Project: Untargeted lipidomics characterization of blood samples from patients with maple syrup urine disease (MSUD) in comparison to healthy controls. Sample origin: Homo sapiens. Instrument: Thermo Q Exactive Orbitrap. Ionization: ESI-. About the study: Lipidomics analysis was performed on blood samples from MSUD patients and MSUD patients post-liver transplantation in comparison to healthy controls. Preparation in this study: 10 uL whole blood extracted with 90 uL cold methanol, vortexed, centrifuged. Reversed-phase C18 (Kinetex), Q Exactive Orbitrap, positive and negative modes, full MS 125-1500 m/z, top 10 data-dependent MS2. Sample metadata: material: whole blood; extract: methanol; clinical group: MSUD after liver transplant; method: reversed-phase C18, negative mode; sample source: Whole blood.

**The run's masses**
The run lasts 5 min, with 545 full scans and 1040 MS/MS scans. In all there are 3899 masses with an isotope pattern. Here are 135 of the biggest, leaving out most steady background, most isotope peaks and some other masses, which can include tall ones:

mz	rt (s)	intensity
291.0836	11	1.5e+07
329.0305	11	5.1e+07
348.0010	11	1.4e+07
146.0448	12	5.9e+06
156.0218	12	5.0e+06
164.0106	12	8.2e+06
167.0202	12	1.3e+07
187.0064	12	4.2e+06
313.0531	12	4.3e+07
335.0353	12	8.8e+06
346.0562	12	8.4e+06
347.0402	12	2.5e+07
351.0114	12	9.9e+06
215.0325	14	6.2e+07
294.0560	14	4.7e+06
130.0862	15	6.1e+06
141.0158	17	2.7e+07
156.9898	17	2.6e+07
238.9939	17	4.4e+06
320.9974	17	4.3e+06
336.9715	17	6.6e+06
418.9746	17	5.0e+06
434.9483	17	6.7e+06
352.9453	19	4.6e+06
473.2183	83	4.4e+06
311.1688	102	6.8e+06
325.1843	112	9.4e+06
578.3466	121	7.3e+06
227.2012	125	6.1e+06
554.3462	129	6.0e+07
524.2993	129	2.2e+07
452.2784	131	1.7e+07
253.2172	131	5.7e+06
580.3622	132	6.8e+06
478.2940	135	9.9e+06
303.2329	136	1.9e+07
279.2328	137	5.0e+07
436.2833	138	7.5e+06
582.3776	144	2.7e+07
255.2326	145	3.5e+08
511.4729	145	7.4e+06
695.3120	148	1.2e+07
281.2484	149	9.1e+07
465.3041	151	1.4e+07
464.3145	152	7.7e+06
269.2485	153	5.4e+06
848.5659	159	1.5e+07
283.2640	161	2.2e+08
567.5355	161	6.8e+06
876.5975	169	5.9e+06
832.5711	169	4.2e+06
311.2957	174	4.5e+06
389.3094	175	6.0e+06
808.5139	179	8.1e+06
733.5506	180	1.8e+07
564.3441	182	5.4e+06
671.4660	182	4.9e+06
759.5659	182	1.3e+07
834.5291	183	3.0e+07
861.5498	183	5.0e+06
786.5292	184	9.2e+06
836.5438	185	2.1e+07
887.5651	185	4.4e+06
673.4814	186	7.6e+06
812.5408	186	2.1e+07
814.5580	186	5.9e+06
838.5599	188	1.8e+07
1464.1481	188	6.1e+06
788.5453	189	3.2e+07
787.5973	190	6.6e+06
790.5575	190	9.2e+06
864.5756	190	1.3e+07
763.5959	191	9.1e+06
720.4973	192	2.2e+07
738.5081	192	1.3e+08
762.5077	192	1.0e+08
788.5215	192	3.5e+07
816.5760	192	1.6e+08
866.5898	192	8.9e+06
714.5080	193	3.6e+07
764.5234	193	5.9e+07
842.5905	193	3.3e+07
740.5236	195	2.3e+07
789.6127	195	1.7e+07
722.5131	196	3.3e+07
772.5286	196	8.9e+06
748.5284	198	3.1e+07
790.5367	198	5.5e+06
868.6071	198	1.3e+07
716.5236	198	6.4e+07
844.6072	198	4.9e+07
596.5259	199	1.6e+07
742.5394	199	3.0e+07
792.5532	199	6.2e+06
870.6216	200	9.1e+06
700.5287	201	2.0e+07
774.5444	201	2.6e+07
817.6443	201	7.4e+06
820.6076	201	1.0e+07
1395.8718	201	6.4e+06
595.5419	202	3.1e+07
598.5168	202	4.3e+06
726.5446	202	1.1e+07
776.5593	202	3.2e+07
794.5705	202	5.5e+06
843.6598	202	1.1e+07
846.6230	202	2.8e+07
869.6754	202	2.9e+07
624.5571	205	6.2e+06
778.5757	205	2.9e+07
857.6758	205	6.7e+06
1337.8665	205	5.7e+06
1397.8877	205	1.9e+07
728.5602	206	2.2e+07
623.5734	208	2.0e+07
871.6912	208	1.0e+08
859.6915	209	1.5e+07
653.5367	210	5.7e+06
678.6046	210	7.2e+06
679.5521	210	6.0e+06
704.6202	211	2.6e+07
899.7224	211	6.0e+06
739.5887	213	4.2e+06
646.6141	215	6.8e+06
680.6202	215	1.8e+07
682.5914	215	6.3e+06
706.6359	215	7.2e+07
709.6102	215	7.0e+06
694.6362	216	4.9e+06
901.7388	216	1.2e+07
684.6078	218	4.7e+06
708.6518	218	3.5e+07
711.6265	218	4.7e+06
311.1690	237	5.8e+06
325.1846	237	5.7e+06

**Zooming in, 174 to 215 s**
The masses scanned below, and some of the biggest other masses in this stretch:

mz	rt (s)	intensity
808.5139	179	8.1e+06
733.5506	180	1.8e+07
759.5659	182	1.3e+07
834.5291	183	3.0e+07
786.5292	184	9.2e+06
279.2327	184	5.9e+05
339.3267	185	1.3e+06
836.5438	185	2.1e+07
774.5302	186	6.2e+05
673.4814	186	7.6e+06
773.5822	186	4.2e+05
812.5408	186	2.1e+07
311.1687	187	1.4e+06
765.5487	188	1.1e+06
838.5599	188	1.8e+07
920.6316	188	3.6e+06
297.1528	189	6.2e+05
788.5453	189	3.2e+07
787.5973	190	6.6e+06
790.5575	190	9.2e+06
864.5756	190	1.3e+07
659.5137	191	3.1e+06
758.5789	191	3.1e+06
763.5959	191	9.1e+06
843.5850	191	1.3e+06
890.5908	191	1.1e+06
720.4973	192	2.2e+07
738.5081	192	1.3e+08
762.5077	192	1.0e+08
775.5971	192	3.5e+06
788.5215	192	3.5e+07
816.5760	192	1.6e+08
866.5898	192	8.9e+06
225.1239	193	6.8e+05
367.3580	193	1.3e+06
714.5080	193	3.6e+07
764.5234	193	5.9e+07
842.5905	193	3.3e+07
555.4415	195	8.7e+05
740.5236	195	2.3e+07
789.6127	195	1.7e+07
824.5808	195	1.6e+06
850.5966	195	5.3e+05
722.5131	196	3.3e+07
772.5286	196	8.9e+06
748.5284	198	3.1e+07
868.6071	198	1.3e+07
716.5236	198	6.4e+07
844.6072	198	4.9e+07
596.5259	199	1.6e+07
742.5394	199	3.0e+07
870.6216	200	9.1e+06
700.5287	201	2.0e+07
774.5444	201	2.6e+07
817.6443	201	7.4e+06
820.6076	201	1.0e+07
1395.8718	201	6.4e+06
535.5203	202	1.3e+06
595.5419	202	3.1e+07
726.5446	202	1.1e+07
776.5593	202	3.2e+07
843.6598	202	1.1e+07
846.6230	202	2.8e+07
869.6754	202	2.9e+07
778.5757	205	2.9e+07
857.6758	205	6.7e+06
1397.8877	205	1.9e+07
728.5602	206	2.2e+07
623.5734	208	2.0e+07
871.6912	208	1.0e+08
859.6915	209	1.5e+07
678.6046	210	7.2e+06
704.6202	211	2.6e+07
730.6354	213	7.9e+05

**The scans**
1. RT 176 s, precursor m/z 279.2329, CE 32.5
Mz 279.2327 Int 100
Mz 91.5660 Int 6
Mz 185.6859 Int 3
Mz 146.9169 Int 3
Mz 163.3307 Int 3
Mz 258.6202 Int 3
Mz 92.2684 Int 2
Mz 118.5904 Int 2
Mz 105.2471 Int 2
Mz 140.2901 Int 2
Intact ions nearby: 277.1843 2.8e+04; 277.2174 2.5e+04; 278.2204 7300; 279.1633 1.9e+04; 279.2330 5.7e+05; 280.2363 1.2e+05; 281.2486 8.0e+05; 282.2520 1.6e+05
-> Best ion formula, uncertain: C18H31O2-. This scan alone may not settle the call.

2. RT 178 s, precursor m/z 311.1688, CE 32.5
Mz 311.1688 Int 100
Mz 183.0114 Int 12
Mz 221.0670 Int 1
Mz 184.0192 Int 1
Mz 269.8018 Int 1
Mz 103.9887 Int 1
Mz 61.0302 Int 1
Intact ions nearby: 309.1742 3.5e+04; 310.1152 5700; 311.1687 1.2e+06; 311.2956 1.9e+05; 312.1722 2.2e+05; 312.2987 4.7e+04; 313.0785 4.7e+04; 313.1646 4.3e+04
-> Likely formula C17H28O3S ([M-H]-, ion C17H27O3S-).
Peak formulas, by exact mass:
311.1688: precursor
183.0114: C8H7O3S-
61.0302: C2H5O2-
Ranked candidates for C17H28O3S [M-H]-:
4-undecan-3-ylbenzenesulfonic acid, CCCCCCCCC(CC)c1ccc(S(=O)(=O)O)cc1: 0.16
C11-LAS, CCCCCCC(CCCC)c1ccc(S(=O)(=O)O)cc1: 0.11
4-undecylbenzenesulfonic acid, CCCCCCCCCCCc1ccc(S(=O)(=O)O)cc1: 0.09
4-undecan-2-ylbenzenesulfonic acid, CCCCCCCCCC(C)c1ccc(S(=O)(=O)O)cc1: 0.06
something else: 0.58

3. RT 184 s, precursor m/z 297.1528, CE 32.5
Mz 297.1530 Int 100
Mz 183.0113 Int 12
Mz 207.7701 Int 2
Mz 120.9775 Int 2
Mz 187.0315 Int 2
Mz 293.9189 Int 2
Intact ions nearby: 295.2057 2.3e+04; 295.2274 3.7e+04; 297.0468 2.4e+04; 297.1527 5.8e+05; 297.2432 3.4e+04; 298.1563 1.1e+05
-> Best ion formula, uncertain: C16H25O3S-. This scan alone may not settle the call.
Peak formulas, by exact mass:
297.1530: precursor
183.0113: C8H7O3S-

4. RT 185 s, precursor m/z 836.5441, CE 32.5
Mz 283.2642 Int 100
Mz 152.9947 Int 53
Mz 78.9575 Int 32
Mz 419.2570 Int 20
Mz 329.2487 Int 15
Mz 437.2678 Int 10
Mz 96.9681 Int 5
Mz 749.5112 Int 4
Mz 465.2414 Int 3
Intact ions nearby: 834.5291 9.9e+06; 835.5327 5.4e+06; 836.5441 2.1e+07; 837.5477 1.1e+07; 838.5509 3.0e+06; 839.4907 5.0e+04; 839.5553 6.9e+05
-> Tentatively the lipid PS 40:5 (C46H80NO10P, [M-H]-).
Peak formulas, by exact mass:
749.5112: C43H74O8P- (loss of C3H5NO2)
437.2678: C21H42O7P-
419.2570: C21H40O6P-
329.2487: C22H33O2-
283.2642: C18H35O2-
152.9947: C3H6O5P-

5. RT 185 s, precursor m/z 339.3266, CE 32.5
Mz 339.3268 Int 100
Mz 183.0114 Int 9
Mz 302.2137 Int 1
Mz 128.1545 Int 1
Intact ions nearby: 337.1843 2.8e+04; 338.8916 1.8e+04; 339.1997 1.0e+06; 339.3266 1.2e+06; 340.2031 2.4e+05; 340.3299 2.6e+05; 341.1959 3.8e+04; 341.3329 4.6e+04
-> Best ion formula, uncertain: C22H43O2-. May be an in-source fragment.

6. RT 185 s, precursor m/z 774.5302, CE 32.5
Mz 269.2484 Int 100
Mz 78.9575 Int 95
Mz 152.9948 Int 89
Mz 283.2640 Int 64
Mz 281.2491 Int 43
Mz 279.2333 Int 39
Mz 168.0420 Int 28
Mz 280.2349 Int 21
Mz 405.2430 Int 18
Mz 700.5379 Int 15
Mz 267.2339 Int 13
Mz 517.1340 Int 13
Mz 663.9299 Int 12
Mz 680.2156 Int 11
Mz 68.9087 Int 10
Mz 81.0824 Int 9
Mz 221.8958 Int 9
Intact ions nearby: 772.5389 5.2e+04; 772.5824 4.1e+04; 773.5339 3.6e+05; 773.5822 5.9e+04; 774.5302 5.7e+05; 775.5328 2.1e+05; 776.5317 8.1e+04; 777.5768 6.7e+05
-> Likely formula C41H78NO10P ([M-H]-, ion C41H77NO10P-).
Peak formulas, by exact mass:
405.2430: C27H33O3-
283.2640: C18H35O2-
281.2491: C18H33O2-
279.2333: C18H31O2-
269.2484: C17H33O2-
168.0420: C4H11NO4P-
152.9948: C3H6O5P-

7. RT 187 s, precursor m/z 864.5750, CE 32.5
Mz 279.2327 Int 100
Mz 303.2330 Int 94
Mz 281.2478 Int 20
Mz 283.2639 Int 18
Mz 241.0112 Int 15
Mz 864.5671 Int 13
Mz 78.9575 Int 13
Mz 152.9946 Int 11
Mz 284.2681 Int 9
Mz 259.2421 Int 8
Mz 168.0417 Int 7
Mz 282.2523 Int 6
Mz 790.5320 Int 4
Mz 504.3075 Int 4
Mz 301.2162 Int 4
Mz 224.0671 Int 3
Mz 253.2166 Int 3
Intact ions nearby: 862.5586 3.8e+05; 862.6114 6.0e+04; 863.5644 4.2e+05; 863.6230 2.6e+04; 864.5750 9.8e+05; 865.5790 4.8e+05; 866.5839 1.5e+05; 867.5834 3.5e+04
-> Likely formula C46H80NO8P ([M+CH3COO]-, ion C48H83NO10P-).
Peak formulas, by exact mass:
864.5671: precursor
303.2330: C20H31O2-
283.2639: C18H35O2-
281.2478: C18H33O2-
279.2327: C18H31O2-
259.2421: C19H31-
241.0112: C6H10O8P-

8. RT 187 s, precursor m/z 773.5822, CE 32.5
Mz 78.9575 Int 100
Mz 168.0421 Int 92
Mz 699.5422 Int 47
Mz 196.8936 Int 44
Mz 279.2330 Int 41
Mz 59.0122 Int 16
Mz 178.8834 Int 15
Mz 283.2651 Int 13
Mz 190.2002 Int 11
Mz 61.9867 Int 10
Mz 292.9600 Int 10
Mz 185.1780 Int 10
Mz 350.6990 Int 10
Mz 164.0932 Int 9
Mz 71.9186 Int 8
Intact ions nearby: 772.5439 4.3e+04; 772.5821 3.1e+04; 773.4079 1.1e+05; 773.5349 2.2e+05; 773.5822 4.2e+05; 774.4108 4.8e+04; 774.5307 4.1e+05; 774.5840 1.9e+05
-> Best ion formula, uncertain: C42H82N2O8P-.

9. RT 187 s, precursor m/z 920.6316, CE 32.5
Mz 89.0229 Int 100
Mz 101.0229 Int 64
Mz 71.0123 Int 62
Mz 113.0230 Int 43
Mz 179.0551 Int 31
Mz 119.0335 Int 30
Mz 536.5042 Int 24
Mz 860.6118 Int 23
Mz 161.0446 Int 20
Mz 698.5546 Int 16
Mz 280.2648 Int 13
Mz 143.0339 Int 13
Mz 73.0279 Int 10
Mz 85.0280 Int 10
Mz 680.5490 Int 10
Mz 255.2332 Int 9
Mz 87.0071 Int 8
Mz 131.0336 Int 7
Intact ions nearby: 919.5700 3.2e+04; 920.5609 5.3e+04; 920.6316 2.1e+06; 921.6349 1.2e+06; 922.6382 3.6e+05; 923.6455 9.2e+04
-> Likely formula C46H87NO13 ([M+CH3COO]-, ion C48H90NO15-). Much of the strong signal is not assigned to this ion.

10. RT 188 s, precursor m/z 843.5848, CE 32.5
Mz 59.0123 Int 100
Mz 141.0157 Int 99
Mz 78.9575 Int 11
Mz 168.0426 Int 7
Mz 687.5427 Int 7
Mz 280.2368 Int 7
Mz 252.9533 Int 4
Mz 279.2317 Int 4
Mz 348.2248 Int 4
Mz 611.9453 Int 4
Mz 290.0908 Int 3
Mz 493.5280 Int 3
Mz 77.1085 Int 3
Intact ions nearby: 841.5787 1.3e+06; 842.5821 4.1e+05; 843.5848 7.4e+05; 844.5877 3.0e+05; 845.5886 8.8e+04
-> Best ion formula, uncertain: C43H85N2NaO10P-. Another ion of the same compound would help confirm this.

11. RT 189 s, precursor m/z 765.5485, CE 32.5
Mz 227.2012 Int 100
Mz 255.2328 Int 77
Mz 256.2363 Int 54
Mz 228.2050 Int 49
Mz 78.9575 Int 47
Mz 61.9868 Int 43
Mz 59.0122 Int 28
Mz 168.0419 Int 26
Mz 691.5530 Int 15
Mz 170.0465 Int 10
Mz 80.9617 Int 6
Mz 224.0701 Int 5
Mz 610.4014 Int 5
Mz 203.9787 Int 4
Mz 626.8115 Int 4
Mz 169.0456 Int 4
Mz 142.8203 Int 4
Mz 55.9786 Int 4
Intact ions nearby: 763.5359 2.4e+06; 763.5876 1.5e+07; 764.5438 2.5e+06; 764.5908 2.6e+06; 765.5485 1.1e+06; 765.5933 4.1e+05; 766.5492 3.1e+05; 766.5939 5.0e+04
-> Best ion formula, uncertain: C40H79NO10P-. What was isolated is the M+1 isotope of that ion.

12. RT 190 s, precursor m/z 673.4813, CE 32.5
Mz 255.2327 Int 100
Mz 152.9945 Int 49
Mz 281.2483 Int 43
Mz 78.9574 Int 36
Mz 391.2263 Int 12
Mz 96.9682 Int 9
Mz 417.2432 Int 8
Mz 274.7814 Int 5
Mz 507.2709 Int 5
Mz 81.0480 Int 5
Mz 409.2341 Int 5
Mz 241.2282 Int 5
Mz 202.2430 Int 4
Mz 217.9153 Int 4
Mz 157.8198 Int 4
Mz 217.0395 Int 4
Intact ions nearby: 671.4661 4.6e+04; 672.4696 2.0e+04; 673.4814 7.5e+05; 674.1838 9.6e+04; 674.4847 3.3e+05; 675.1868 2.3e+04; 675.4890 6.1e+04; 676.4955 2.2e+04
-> PA 16:0_18:1, C37H71O8P, [M-H]-; phosphatidic acid by its class-specific fragments. Double-bond positions are not determined.
Peak formulas, by exact mass:
281.2483: C18H33O2-
255.2327: C16H31O2-

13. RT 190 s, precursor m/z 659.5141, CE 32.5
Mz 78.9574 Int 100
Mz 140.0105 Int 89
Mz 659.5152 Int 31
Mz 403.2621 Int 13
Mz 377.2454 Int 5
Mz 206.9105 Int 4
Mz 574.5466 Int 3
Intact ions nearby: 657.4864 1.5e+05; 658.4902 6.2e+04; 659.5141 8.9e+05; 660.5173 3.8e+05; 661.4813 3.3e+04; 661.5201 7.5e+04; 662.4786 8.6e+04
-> Best ion formula, uncertain: C36H72N2O6P-. This scan alone may not settle the call.

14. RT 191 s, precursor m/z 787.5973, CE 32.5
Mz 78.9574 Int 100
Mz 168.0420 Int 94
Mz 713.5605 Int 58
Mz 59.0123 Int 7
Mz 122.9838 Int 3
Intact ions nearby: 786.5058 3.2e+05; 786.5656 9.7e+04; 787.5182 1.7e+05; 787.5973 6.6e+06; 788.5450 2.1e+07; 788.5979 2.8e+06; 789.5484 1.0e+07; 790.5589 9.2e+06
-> Ion formula C43H84N2O8P-; adduct and structure open.
Peak formulas, by exact mass:
713.5605: C40H78N2O6P- (loss of C3H6O2)
168.0420: C4H11NO4P-

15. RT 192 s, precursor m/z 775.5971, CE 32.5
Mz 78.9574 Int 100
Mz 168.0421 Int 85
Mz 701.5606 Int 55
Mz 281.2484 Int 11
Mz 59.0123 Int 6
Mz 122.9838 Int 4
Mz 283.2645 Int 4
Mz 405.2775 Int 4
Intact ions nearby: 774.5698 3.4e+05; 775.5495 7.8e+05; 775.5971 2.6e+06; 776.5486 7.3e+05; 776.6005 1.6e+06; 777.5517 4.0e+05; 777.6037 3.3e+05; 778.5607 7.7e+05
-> Ion formula C42H84N2O8P-; adduct and structure open.
Peak formulas, by exact mass:
701.5606: C39H78N2O6P- (loss of C3H6O2)
283.2645: C18H35O2-
281.2484: C18H33O2-
168.0421: C4H11NO4P-

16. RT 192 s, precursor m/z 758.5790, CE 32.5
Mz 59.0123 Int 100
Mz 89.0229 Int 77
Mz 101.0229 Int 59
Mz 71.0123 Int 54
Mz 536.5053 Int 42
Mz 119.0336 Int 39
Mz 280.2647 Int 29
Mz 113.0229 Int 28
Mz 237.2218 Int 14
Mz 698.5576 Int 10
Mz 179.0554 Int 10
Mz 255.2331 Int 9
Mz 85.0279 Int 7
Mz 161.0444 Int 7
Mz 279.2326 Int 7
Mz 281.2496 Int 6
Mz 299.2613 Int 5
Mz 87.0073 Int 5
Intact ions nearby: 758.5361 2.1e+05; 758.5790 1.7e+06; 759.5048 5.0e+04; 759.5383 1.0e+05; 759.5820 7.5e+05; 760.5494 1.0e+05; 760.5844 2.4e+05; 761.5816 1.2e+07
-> Ion formula C42H80NO10-; adduct and structure open. Much of the strong signal is not assigned to this ion.

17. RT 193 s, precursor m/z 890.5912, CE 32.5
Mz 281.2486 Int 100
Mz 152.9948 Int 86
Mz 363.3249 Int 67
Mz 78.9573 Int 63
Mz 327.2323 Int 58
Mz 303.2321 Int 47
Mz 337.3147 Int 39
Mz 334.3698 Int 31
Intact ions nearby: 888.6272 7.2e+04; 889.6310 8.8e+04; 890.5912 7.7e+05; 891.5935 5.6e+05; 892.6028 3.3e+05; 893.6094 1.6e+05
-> Likely formula C50H86NO10P ([M-H]-, ion C50H85NO10P-).
Peak formulas, by exact mass:
327.2323: C22H31O2-
303.2321: C20H31O2-
281.2486: C18H33O2-
152.9948: C3H6O5P-

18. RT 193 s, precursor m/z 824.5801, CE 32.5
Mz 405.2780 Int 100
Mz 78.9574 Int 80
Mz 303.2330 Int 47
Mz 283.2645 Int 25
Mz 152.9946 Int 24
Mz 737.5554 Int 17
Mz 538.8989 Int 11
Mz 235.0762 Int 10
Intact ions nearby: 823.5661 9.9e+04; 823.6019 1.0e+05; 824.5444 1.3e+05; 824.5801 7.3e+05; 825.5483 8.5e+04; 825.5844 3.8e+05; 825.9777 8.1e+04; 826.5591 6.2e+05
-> Likely formula C46H84NO9P ([M-H]-, ion C46H83NO9P-). Likely class: Glycerophospholipids.
Peak formulas, by exact mass:
405.2780: C21H42O5P-
303.2330: C20H31O2-
283.2645: C18H35O2-
235.0762: C16H11O2-

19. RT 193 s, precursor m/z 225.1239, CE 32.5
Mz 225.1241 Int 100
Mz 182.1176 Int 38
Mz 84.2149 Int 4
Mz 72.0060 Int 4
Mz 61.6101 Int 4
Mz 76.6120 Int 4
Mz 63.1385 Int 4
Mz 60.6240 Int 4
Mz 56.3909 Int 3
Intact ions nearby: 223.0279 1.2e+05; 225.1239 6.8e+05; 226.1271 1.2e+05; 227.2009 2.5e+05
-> Likely formula C11H18N2O3 ([M-H]-, ion C11H17N2O3-). This scan alone may not settle the call.
Peak formulas, by exact mass:
225.1241: precursor
182.1176: C10H16NO2- (loss of HNCO)
Ranked candidates for C11H18N2O3 [M-H]-:
pentobarbital, CCCC(C)C1(CC)C(=O)NC(=O)NC1=O: 0.24
Amobarbital, CCC1(CCC(C)C)C(=O)N=C(O)NC1=O: 0.18
5-ethyl-5-pentan-3-yl-1,3-diazinane-2,4,6-trione, CCC(CC)C1(CC)C(=O)NC(=O)NC1=O: 0.05
5-ethyl-5-pentyl-1,3-diazinane-2,4,6-trione, CCCCCC1(CC)C(=O)NC(=O)NC1=O: 0.05
5-butyl-5-propyl-1,3-diazinane-2,4,6-trione, CCCCC1(CCC)C(=O)NC(=O)NC1=O: 0.03
something else: 0.45

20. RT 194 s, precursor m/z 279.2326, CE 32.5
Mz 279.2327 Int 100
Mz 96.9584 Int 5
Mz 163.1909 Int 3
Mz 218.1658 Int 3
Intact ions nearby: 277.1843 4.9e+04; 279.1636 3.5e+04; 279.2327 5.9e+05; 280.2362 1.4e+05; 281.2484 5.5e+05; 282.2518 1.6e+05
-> Ion formula C18H31O2-; adduct and structure open. May be an in-source fragment.

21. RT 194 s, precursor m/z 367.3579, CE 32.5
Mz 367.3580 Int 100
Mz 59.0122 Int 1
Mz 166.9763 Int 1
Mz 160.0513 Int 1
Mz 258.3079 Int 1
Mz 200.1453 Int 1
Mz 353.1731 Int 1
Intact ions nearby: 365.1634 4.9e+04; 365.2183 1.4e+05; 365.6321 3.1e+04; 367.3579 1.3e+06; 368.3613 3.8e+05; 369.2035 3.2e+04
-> Best ion formula, uncertain: C24H47O2-. This scan alone may not settle the call.

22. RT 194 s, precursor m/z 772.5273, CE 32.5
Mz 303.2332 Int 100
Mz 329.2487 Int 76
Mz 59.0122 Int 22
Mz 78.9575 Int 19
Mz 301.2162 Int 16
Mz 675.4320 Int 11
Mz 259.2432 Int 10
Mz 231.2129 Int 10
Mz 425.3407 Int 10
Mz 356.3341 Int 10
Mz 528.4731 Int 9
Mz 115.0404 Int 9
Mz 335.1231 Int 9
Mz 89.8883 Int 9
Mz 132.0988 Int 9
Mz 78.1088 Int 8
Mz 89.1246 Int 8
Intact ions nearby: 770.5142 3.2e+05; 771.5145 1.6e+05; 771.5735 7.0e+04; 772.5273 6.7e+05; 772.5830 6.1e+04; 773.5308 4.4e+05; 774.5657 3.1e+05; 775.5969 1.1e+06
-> Likely formula C45H76NO7P ([M-H]-, ion C45H75NO7P-). This scan alone may not settle the call.
Peak formulas, by exact mass:
329.2487: C22H33O2-
303.2332: C20H31O2-
301.2162: C20H29O2-
259.2432: C19H31-
115.0404: C5H7O3-

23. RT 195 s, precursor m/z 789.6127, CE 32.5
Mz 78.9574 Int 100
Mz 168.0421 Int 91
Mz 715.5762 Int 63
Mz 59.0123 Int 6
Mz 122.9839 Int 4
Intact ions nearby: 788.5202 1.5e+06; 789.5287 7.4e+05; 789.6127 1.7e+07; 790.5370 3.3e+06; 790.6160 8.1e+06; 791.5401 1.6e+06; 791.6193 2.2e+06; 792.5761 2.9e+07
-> Ion formula C43H86N2O8P-; adduct and structure open.
Peak formulas, by exact mass:
715.5762: C40H80N2O6P- (loss of C3H6O2)
168.0421: C4H11NO4P-

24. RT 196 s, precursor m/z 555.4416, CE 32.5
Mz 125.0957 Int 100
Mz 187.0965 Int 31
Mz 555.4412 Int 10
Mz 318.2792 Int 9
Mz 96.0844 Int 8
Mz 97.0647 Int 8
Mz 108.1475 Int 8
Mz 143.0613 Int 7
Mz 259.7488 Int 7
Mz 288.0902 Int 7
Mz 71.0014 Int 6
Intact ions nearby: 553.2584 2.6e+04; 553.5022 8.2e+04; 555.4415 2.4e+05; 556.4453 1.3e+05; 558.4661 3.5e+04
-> Likely formula C36H60O4 ([M-H]-, ion C36H59O4-).

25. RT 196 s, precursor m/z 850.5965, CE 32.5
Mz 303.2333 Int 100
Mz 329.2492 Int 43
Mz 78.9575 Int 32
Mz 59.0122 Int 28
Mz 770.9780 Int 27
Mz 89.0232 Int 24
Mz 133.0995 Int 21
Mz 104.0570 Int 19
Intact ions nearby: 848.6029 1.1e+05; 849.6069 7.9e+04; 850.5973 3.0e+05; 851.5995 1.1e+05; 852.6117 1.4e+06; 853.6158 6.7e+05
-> Tentatively the lipid PS O-42:5 (C48H86NO9P, [M-H]-).

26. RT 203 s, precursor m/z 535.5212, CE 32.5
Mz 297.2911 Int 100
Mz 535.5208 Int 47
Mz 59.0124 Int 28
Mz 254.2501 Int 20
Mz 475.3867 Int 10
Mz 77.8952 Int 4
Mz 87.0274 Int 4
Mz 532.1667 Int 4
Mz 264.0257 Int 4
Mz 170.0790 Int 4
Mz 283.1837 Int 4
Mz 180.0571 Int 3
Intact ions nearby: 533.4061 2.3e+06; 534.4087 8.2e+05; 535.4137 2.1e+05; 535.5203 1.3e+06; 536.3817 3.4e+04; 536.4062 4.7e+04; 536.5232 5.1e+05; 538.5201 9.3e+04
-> Best ion formula, uncertain: C34H67N2O2-. Another ion of the same compound would help confirm this.
Peak formulas, by exact mass:
535.5208: precursor
297.2911: C18H37N2O-

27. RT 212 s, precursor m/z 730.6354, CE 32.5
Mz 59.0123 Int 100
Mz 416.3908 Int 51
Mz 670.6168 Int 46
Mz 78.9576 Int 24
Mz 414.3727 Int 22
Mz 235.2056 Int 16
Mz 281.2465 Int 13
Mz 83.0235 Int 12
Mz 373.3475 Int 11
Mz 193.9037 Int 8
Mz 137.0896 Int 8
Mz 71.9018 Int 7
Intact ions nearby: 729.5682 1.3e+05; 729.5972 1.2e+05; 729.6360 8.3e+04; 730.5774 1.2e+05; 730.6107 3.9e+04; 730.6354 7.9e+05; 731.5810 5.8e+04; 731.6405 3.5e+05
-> Best ion formula, uncertain: C44H85NNaO5-. Another ion of the same compound would help confirm this.

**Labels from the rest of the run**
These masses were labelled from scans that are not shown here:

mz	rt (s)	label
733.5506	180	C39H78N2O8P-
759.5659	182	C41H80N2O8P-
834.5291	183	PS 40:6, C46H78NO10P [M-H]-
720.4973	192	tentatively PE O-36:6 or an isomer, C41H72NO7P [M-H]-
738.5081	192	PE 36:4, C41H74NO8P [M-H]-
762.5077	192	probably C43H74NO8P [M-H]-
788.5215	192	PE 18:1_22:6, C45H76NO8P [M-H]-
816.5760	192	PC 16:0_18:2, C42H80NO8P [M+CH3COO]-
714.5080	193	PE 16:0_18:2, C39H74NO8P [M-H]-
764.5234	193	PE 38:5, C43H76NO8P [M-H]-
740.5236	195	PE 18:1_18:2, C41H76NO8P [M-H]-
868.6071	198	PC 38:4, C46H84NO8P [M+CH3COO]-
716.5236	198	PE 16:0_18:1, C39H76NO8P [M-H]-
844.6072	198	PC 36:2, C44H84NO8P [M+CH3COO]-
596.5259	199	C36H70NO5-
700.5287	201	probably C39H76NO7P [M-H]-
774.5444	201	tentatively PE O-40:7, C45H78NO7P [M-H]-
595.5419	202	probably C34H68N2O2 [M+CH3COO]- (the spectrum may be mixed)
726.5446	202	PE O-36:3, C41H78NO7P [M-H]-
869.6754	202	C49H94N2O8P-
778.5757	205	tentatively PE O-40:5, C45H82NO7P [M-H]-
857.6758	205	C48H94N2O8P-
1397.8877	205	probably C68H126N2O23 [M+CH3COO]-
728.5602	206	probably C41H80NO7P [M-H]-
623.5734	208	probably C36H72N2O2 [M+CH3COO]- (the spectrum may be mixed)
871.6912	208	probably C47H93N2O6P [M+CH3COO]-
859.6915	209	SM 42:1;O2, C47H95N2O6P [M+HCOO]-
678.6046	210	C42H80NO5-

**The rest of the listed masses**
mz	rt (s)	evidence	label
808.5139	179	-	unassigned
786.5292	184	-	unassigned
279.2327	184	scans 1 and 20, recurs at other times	tentatively C18H31O2- (perhaps background, or a peak's tail)
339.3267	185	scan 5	tentatively C22H43O2-
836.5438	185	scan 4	tentatively PS 40:5, C46H80NO10P [M-H]-
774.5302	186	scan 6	probably C41H78NO10P [M-H]-
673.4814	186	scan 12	PA 16:0_18:1, C37H71O8P [M-H]-
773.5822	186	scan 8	tentatively C42H82N2O8P-
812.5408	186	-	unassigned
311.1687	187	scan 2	probably C17H28O3S [M-H]-
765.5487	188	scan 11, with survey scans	probably an isotope peak of 764.5447
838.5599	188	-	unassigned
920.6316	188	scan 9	probably C46H87NO13 [M+CH3COO]- (the spectrum may be mixed)
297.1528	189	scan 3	tentatively C16H25O3S-
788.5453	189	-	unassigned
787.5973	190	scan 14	C43H84N2O8P-
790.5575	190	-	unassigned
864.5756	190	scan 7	probably C46H80NO8P [M+CH3COO]-
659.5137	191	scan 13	tentatively C36H72N2O6P-
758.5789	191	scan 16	probably C42H80NO10- (the spectrum may be mixed)
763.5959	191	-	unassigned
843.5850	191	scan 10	tentatively C43H85N2NaO10P-
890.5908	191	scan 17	probably C50H86NO10P [M-H]-
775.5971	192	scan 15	C42H84N2O8P-
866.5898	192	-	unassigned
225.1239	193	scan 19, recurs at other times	probably C11H18N2O3 [M-H]- (perhaps background, or a peak's tail)
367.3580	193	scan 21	tentatively C24H47O2-
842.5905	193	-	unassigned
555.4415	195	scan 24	probably C36H60O4 [M-H]-
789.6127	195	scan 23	C43H86N2O8P-
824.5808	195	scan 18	probably C46H84NO9P [M-H]-
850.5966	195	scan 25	tentatively PS O-42:5, C48H86NO9P [M-H]-
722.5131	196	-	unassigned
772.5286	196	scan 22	probably C45H76NO7P [M-H]-
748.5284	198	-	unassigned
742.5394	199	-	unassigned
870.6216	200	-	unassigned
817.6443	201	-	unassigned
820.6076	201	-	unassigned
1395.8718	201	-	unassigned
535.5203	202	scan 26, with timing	probably [M-H]- of the molecule that gives 595.5419 (C34H68N2O2)
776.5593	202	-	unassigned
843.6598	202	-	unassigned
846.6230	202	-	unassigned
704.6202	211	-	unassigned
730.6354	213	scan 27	tentatively C44H85NNaO5-

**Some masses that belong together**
- At 202 s, 2 masses probably come from one molecule, C34H68N2O2: 595.5419 [M+CH3COO]- and 535.5203 [M-H]-.